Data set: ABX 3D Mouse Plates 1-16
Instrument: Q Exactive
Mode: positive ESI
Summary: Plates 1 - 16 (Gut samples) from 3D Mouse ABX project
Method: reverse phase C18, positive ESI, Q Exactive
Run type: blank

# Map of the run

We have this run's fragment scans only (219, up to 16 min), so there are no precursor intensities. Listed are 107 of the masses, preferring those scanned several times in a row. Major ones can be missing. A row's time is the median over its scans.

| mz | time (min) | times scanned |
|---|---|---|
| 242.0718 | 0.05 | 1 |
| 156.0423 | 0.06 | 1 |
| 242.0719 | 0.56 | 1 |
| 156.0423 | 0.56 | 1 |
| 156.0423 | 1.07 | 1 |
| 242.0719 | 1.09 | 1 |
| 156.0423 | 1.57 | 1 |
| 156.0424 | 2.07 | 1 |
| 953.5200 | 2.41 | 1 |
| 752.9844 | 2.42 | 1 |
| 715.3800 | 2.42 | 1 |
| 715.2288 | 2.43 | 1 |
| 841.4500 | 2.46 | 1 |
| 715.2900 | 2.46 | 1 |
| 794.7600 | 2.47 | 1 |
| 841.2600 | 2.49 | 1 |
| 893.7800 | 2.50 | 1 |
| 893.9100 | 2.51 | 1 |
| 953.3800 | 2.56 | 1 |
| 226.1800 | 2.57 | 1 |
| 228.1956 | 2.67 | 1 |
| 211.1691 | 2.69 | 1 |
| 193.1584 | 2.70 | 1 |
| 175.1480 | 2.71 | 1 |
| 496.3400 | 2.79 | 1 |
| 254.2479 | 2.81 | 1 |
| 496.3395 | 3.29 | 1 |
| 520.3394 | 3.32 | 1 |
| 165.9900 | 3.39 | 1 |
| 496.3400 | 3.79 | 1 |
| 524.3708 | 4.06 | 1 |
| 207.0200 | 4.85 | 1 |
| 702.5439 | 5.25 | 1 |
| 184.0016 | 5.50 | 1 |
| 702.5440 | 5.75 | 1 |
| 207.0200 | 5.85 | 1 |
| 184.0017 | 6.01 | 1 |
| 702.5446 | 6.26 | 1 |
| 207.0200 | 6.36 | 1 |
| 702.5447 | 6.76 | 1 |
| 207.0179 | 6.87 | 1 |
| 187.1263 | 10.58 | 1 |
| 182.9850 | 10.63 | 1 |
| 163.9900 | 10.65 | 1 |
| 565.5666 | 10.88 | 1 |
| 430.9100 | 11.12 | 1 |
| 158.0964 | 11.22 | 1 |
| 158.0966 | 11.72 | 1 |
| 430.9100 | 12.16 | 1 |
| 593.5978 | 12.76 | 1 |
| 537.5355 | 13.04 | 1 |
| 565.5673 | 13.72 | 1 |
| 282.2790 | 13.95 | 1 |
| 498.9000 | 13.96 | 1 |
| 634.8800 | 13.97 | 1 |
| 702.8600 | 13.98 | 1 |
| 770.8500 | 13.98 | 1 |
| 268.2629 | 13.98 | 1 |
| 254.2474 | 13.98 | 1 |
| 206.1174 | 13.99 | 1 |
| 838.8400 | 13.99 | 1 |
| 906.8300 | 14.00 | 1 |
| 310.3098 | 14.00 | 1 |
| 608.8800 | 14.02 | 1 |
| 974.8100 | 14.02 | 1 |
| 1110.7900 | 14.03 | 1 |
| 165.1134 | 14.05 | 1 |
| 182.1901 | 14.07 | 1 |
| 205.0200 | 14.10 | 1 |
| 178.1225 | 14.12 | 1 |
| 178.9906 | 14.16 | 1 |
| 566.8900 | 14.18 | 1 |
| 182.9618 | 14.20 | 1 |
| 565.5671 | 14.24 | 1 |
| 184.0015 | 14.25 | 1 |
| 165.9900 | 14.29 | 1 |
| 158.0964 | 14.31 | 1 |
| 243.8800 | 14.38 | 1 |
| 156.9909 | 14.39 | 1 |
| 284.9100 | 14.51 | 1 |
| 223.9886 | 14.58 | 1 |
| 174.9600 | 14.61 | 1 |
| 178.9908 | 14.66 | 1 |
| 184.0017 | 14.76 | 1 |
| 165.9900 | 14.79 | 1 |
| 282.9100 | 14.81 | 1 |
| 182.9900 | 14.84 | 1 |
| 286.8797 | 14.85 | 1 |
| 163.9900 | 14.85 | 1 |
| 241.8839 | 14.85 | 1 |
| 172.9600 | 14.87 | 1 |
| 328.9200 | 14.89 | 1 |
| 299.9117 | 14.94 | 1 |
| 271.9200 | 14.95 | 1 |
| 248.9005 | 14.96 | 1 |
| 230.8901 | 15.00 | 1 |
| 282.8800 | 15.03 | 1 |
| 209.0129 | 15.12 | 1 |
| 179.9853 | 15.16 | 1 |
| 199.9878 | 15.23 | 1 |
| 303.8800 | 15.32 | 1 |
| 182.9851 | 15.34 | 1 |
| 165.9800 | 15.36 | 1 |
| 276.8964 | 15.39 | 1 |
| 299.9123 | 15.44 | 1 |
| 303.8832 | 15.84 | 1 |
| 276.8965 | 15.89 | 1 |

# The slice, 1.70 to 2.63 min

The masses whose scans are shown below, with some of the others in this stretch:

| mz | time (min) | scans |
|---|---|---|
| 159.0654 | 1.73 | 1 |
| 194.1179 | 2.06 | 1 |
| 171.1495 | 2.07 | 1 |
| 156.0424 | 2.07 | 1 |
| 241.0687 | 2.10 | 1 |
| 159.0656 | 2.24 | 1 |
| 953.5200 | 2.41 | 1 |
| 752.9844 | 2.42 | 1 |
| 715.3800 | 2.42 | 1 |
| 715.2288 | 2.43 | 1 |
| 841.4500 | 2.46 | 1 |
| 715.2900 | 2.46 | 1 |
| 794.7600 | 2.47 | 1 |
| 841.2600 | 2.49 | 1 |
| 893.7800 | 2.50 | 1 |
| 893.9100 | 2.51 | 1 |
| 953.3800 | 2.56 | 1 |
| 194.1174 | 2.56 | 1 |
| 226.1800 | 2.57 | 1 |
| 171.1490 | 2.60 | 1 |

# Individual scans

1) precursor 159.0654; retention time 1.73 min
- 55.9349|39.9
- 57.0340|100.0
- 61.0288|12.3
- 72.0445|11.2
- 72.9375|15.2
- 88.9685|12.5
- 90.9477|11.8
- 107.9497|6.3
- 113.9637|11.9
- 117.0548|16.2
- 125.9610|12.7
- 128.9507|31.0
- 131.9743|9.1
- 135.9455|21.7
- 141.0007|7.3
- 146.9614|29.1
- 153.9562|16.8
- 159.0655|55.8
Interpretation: Best ion formula, uncertain: C7H11O4+.

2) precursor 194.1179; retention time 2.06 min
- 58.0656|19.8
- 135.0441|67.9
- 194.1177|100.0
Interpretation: [M]+ of C11H16NO2; a weak lead is (4-carboxyphenyl)methyl-trimethylazanium, C[N+](C)(C)Cc1ccc(C(=O)O)cc1 or something close to it.
Assigned peaks:
- m/z 58.0656 C3H8N+
- m/z 135.0441 C8H7O2+ loss of C3H9N
- m/z 194.1177 precursor
Ranked candidates for C11H16NO2 [M]+:
- 0.47 (4-carboxyphenyl)methyl-trimethylazanium, C[N+](C)(C)Cc1ccc(C(=O)O)cc1
- 0.06 (3-carboxyphenyl)methyl-trimethylazanium, C[N+](C)(C)Cc1cccc(C(=O)O)c1
- 0.47 other

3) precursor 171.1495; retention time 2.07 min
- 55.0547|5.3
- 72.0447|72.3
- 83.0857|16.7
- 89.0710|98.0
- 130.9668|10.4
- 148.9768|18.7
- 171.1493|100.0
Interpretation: C9H19N2O+; most likely C9H18N2O as [M+H]+. No structure assigned.
Assigned peaks:
- m/z 55.0547 C4H7+
- m/z 72.0447 C3H6NO+ loss of C6H13N
- m/z 83.0857 C6H11+ loss of C3H8N2O
- m/z 89.0710 C3H9N2O+ loss of C6H10
- m/z 171.1493 precursor
Ranked candidates for C9H18N2O [M+H]+:
- 0.14 3-Cyclohexyl-1,1-dimethylurea, CN(C)C(=O)NC1CCCCC1
- 0.86 other

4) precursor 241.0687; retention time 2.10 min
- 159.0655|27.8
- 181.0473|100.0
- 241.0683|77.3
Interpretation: Tentatively triacetin, CC(=O)OCC(COC(C)=O)OC(C)=O (C9H14O6, [M+Na]+).
Assigned peaks:
- m/z 159.0655 C7H11O4+ loss of C2H3NaO2
- m/z 181.0473 C7H10NaO4+ loss of C2H4O2
- m/z 241.0683 precursor
Ranked candidates for C9H14O6 [M+Na]+:
- 0.69 triacetin, CC(=O)OCC(COC(C)=O)OC(C)=O
- 0.05 dimethyl 3-acetyloxypentanedioate, COC(=O)CC(CC(=O)OC)OC(C)=O
- 0.26 other

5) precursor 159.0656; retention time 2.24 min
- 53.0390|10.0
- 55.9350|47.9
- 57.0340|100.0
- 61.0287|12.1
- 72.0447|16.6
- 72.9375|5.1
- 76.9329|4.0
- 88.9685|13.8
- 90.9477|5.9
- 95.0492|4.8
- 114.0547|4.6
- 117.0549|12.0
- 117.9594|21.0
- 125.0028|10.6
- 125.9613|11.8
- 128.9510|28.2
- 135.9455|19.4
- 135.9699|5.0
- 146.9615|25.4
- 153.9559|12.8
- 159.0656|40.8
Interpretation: Best ion formula, uncertain: C7H11O4+.

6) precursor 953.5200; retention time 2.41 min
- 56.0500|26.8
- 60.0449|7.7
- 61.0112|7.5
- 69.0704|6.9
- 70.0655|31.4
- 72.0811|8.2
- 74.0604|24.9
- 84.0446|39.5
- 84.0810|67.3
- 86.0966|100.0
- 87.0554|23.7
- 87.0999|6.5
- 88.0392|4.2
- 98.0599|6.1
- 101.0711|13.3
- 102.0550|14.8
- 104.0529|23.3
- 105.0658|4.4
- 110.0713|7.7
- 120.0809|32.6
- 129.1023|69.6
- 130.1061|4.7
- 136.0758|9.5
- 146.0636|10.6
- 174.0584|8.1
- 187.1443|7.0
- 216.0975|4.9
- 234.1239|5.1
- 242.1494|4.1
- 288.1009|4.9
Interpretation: Fragments with one fitting formula: 136.0758 C8H10NO+, 129.1023 C6H13N2O+, 120.0809 C8H10N+, 110.0713 C5H8N3+, 102.0550 C4H8NO2+, 101.0711 C4H9N2O+, 87.0554 C3H7N2O+, 86.0966 C5H12N+, 84.0810 C5H10N+, 84.0446 C4H6NO+, 74.0604 C3H8NO+, 72.0811 C4H10N+, 70.0655 C4H8N+, 69.0704 C5H9+, 60.0449 C2H6NO+, 56.0500 C3H6N+. Often a marker: 120.0809 (phenylalanine immonium), 86.0966 (leucine or isoleucine immonium), 84.0810 (lysine or pipecolate immonium); isomers are possible.

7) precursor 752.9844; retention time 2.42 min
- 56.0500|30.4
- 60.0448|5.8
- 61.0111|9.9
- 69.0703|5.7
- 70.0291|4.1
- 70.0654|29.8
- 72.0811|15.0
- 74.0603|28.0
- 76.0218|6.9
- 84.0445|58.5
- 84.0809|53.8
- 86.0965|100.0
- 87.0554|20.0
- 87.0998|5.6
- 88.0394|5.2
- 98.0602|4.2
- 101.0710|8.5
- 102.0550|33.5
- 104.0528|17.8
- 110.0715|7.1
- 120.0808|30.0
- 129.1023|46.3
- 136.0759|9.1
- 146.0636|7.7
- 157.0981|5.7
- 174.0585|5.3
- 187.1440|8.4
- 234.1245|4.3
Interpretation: Fragments with one fitting formula: 136.0759 C8H10NO+, 129.1023 C6H13N2O+, 120.0808 C8H10N+, 110.0715 C5H8N3+, 102.0550 C4H8NO2+, 101.0710 C4H9N2O+, 88.0394 C3H6NO2+, 87.0554 C3H7N2O+, 86.0965 C5H12N+, 84.0809 C5H10N+, 84.0445 C4H6NO+, 74.0603 C3H8NO+, 72.0811 C4H10N+, 70.0654 C4H8N+, 69.0703 C5H9+, 60.0448 C2H6NO+, 56.0500 C3H6N+. Often a marker: 120.0808 (phenylalanine immonium), 86.0965 (leucine or isoleucine immonium), 84.0809 (lysine or pipecolate immonium); isomers are possible.

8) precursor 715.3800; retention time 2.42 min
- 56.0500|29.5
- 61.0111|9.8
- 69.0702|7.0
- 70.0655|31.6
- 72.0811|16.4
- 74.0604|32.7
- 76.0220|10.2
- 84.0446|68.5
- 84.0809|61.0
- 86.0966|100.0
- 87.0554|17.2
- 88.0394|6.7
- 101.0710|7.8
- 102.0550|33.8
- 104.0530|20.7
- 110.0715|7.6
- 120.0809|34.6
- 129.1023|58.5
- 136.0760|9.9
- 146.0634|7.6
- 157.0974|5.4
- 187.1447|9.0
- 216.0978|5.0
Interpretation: Fragments with one fitting formula: 157.0974 C7H13N2O2+, 136.0760 C8H10NO+, 129.1023 C6H13N2O+, 120.0809 C8H10N+, 110.0715 C5H8N3+, 102.0550 C4H8NO2+, 101.0710 C4H9N2O+, 88.0394 C3H6NO2+, 87.0554 C3H7N2O+, 86.0966 C5H12N+, 84.0809 C5H10N+, 84.0446 C4H6NO+, 74.0604 C3H8NO+, 72.0811 C4H10N+, 70.0655 C4H8N+, 69.0702 C5H9+, 56.0500 C3H6N+. Often a marker: 120.0809 (phenylalanine immonium), 86.0966 (leucine or isoleucine immonium), 84.0809 (lysine or pipecolate immonium); isomers are possible.

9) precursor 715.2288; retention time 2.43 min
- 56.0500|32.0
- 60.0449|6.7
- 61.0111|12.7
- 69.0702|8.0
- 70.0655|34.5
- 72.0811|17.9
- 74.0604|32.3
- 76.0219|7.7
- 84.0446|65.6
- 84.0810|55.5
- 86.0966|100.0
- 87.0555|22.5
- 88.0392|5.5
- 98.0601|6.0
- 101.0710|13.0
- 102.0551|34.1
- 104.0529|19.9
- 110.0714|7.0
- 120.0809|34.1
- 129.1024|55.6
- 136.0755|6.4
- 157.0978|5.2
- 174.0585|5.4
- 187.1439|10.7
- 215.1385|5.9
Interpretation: Fragments with one fitting formula: 129.1024 C6H13N2O+, 120.0809 C8H10N+, 110.0714 C5H8N3+, 102.0551 C4H8NO2+, 101.0710 C4H9N2O+, 98.0601 C5H8NO+, 88.0392 C3H6NO2+, 87.0555 C3H7N2O+, 86.0966 C5H12N+, 84.0810 C5H10N+, 84.0446 C4H6NO+, 74.0604 C3H8NO+, 72.0811 C4H10N+, 70.0655 C4H8N+, 69.0702 C5H9+, 60.0449 C2H6NO+, 56.0500 C3H6N+. Often a marker: 120.0809 (phenylalanine immonium), 86.0966 (leucine or isoleucine immonium), 84.0810 (lysine or pipecolate immonium); isomers are possible.

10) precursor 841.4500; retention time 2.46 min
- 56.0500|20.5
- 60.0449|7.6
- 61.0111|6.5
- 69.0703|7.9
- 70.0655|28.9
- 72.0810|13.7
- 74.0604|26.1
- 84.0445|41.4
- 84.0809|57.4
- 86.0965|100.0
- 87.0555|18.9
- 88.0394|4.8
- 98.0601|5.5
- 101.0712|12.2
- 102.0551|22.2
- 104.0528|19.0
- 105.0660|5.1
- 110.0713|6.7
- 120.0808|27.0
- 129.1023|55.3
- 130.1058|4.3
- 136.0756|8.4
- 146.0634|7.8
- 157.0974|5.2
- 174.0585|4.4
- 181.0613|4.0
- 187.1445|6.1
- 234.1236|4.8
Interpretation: Fragments with one fitting formula: 157.0974 C7H13N2O2+, 129.1023 C6H13N2O+, 120.0808 C8H10N+, 110.0713 C5H8N3+, 105.0660 C3H9N2O2+, 102.0551 C4H8NO2+, 101.0712 C4H9N2O+, 98.0601 C5H8NO+, 87.0555 C3H7N2O+, 86.0965 C5H12N+, 84.0809 C5H10N+, 84.0445 C4H6NO+, 74.0604 C3H8NO+, 72.0810 C4H10N+, 70.0655 C4H8N+, 69.0703 C5H9+, 60.0449 C2H6NO+, 56.0500 C3H6N+. Often a marker: 120.0808 (phenylalanine immonium), 86.0965 (leucine or isoleucine immonium), 84.0809 (lysine or pipecolate immonium); isomers are possible.

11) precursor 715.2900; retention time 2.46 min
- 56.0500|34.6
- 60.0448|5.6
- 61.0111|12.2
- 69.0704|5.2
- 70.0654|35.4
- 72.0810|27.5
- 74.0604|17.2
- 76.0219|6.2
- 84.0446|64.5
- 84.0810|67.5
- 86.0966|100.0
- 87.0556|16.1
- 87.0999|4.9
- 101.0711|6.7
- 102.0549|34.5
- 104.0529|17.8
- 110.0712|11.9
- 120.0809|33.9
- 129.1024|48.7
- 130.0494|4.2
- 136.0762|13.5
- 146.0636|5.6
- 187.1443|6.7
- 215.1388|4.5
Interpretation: Fragments with one fitting formula: 136.0762 C8H10NO+, 129.1024 C6H13N2O+, 120.0809 C8H10N+, 110.0712 C5H8N3+, 102.0549 C4H8NO2+, 101.0711 C4H9N2O+, 87.0556 C3H7N2O+, 86.0966 C5H12N+, 84.0810 C5H10N+, 84.0446 C4H6NO+, 74.0604 C3H8NO+, 72.0810 C4H10N+, 70.0654 C4H8N+, 69.0704 C5H9+, 60.0448 C2H6NO+, 56.0500 C3H6N+. Often a marker: 120.0809 (phenylalanine immonium), 86.0966 (leucine or isoleucine immonium), 84.0810 (lysine or pipecolate immonium); isomers are possible.

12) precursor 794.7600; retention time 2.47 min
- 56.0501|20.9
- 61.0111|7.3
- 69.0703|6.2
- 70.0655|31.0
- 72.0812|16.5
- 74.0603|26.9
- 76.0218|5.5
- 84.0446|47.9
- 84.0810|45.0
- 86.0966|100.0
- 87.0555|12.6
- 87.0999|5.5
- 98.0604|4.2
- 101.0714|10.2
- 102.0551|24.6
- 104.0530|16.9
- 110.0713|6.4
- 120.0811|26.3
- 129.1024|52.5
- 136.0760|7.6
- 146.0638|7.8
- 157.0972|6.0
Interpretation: Fragments with one fitting formula: 157.0972 C7H13N2O2+, 136.0760 C8H10NO+, 129.1024 C6H13N2O+, 120.0811 C8H10N+, 110.0713 C5H8N3+, 102.0551 C4H8NO2+, 101.0714 C4H9N2O+, 87.0555 C3H7N2O+, 86.0966 C5H12N+, 84.0810 C5H10N+, 84.0446 C4H6NO+, 74.0603 C3H8NO+, 72.0812 C4H10N+, 70.0655 C4H8N+, 69.0703 C5H9+, 56.0501 C3H6N+. Often a marker: 120.0811 (phenylalanine immonium), 86.0966 (leucine or isoleucine immonium), 84.0810 (lysine or pipecolate immonium); isomers are possible.

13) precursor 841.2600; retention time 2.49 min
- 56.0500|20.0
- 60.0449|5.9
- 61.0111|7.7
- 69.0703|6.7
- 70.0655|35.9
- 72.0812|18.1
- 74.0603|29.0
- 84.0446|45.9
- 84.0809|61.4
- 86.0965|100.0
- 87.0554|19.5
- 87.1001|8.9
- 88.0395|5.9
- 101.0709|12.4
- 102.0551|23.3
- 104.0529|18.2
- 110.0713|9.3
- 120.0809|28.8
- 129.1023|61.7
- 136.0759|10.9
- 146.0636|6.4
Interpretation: Fragments with one fitting formula: 136.0759 C8H10NO+, 129.1023 C6H13N2O+, 120.0809 C8H10N+, 110.0713 C5H8N3+, 102.0551 C4H8NO2+, 101.0709 C4H9N2O+, 88.0395 C3H6NO2+, 87.0554 C3H7N2O+, 86.0965 C5H12N+, 84.0809 C5H10N+, 84.0446 C4H6NO+, 74.0603 C3H8NO+, 72.0812 C4H10N+, 70.0655 C4H8N+, 69.0703 C5H9+, 60.0449 C2H6NO+, 56.0500 C3H6N+. Often a marker: 120.0809 (phenylalanine immonium), 86.0965 (leucine or isoleucine immonium), 84.0809 (lysine or pipecolate immonium); isomers are possible.

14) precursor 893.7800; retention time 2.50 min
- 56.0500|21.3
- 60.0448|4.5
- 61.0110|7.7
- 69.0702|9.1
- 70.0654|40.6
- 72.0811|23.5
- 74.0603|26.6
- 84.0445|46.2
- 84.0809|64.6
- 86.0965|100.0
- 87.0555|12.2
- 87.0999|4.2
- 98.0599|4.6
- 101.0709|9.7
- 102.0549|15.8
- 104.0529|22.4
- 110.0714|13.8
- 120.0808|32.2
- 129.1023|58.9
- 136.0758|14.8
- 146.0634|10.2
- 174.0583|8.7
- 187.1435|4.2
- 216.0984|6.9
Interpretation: Fragments with one fitting formula: 136.0758 C8H10NO+, 129.1023 C6H13N2O+, 120.0808 C8H10N+, 110.0714 C5H8N3+, 102.0549 C4H8NO2+, 101.0709 C4H9N2O+, 87.0555 C3H7N2O+, 86.0965 C5H12N+, 84.0809 C5H10N+, 84.0445 C4H6NO+, 74.0603 C3H8NO+, 72.0811 C4H10N+, 70.0654 C4H8N+, 69.0702 C5H9+, 56.0500 C3H6N+. Often a marker: 120.0808 (phenylalanine immonium), 86.0965 (leucine or isoleucine immonium), 84.0809 (lysine or pipecolate immonium); isomers are possible.

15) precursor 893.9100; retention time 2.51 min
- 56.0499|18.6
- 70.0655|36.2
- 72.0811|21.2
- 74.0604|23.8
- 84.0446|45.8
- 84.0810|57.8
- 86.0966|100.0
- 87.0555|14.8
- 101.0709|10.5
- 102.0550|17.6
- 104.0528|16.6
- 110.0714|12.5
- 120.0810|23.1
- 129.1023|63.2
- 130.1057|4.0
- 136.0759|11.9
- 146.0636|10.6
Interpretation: Fragments with one fitting formula: 136.0759 C8H10NO+, 129.1023 C6H13N2O+, 120.0810 C8H10N+, 110.0714 C5H8N3+, 102.0550 C4H8NO2+, 101.0709 C4H9N2O+, 87.0555 C3H7N2O+, 86.0966 C5H12N+, 84.0810 C5H10N+, 84.0446 C4H6NO+, 74.0604 C3H8NO+, 72.0811 C4H10N+, 70.0655 C4H8N+, 56.0499 C3H6N+. Often a marker: 120.0810 (phenylalanine immonium), 86.0966 (leucine or isoleucine immonium), 84.0810 (lysine or pipecolate immonium); isomers are possible.

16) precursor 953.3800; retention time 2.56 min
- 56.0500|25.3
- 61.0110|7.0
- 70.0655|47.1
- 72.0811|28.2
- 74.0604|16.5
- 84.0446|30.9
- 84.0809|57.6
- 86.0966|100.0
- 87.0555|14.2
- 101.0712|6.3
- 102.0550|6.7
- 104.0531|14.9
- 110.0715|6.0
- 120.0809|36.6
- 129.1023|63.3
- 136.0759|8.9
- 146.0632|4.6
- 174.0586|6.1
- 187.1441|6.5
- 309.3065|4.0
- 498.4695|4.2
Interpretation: Fragments with one fitting formula: 136.0759 C8H10NO+, 129.1023 C6H13N2O+, 120.0809 C8H10N+, 110.0715 C5H8N3+, 102.0550 C4H8NO2+, 101.0712 C4H9N2O+, 87.0555 C3H7N2O+, 86.0966 C5H12N+, 84.0809 C5H10N+, 84.0446 C4H6NO+, 74.0604 C3H8NO+, 72.0811 C4H10N+, 70.0655 C4H8N+, 56.0500 C3H6N+. Often a marker: 120.0809 (phenylalanine immonium), 86.0966 (leucine or isoleucine immonium), 84.0809 (lysine or pipecolate immonium); isomers are possible.

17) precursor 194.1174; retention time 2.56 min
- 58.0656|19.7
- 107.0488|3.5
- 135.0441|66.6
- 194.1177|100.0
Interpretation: [M]+ of C11H16NO2; a weak lead is (4-carboxyphenyl)methyl-trimethylazanium, C[N+](C)(C)Cc1ccc(C(=O)O)cc1 or something close to it.
Assigned peaks:
- m/z 58.0656 C3H8N+
- m/z 107.0488 C7H7O+ loss of C4H9NO
- m/z 135.0441 C8H7O2+ loss of C3H9N
- m/z 194.1177 precursor
Ranked candidates for C11H16NO2 [M]+:
- 0.47 (4-carboxyphenyl)methyl-trimethylazanium, C[N+](C)(C)Cc1ccc(C(=O)O)cc1
- 0.06 (3-carboxyphenyl)methyl-trimethylazanium, C[N+](C)(C)Cc1cccc(C(=O)O)c1
- 0.47 other

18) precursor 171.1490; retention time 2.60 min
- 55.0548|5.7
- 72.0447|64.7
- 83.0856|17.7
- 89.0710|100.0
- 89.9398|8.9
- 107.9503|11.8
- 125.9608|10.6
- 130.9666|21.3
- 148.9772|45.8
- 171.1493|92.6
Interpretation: [M+H]+ of C9H18N2O; a weak lead is 3-Cyclohexyl-1,1-dimethylurea, CN(C)C(=O)NC1CCCCC1 or something close to it.
Assigned peaks:
- m/z 55.0548 C4H7+
- m/z 72.0447 C3H6NO+ loss of C6H13N
- m/z 83.0856 C6H11+ loss of C3H8N2O
- m/z 89.0710 C3H9N2O+ loss of C6H10
- m/z 171.1493 precursor
Ranked candidates for C9H18N2O [M+H]+:
- 0.30 3-Cyclohexyl-1,1-dimethylurea, CN(C)C(=O)NC1CCCCC1
- 0.70 other

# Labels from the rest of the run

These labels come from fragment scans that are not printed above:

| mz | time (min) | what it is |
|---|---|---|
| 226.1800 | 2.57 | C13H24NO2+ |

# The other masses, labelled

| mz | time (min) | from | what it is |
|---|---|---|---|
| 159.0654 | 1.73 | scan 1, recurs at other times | tentatively C7H11O4+ (perhaps background, or a peak's tail) |
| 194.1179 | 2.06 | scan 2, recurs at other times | tentatively (4-carboxyphenyl)methyl-trimethylazanium or an isomer, C11H16NO2 [M]+, usually a lab contaminant (perhaps background, or a peak's tail) |
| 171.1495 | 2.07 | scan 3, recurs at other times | probably C9H18N2O [M+H]+ (perhaps background, or a peak's tail) |
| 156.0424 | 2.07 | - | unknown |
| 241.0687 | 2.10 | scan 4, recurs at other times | tentatively triacetin, C9H14O6 [M+Na]+ (perhaps background, or a peak's tail) |
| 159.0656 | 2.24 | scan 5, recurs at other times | tentatively C7H11O4+ (perhaps background, or a peak's tail) |
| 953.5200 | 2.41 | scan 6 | unknown |
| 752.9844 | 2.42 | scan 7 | unknown |
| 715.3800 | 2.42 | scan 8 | unknown |
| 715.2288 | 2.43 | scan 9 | unknown |
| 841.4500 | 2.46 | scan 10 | unknown |
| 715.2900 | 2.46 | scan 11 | unknown |
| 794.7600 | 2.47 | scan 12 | unknown |
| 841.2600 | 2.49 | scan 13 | unknown |
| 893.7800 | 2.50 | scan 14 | unknown |
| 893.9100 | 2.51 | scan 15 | unknown |
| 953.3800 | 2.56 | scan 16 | unknown |
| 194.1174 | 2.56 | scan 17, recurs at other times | tentatively (4-carboxyphenyl)methyl-trimethylazanium or an isomer, C11H16NO2 [M]+, usually a lab contaminant (perhaps background, or a peak's tail) |
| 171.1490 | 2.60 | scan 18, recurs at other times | tentatively 3-Cyclohexyl-1,1-dimethylurea or an isomer, C9H18N2O [M+H]+ (perhaps background, or a peak's tail) |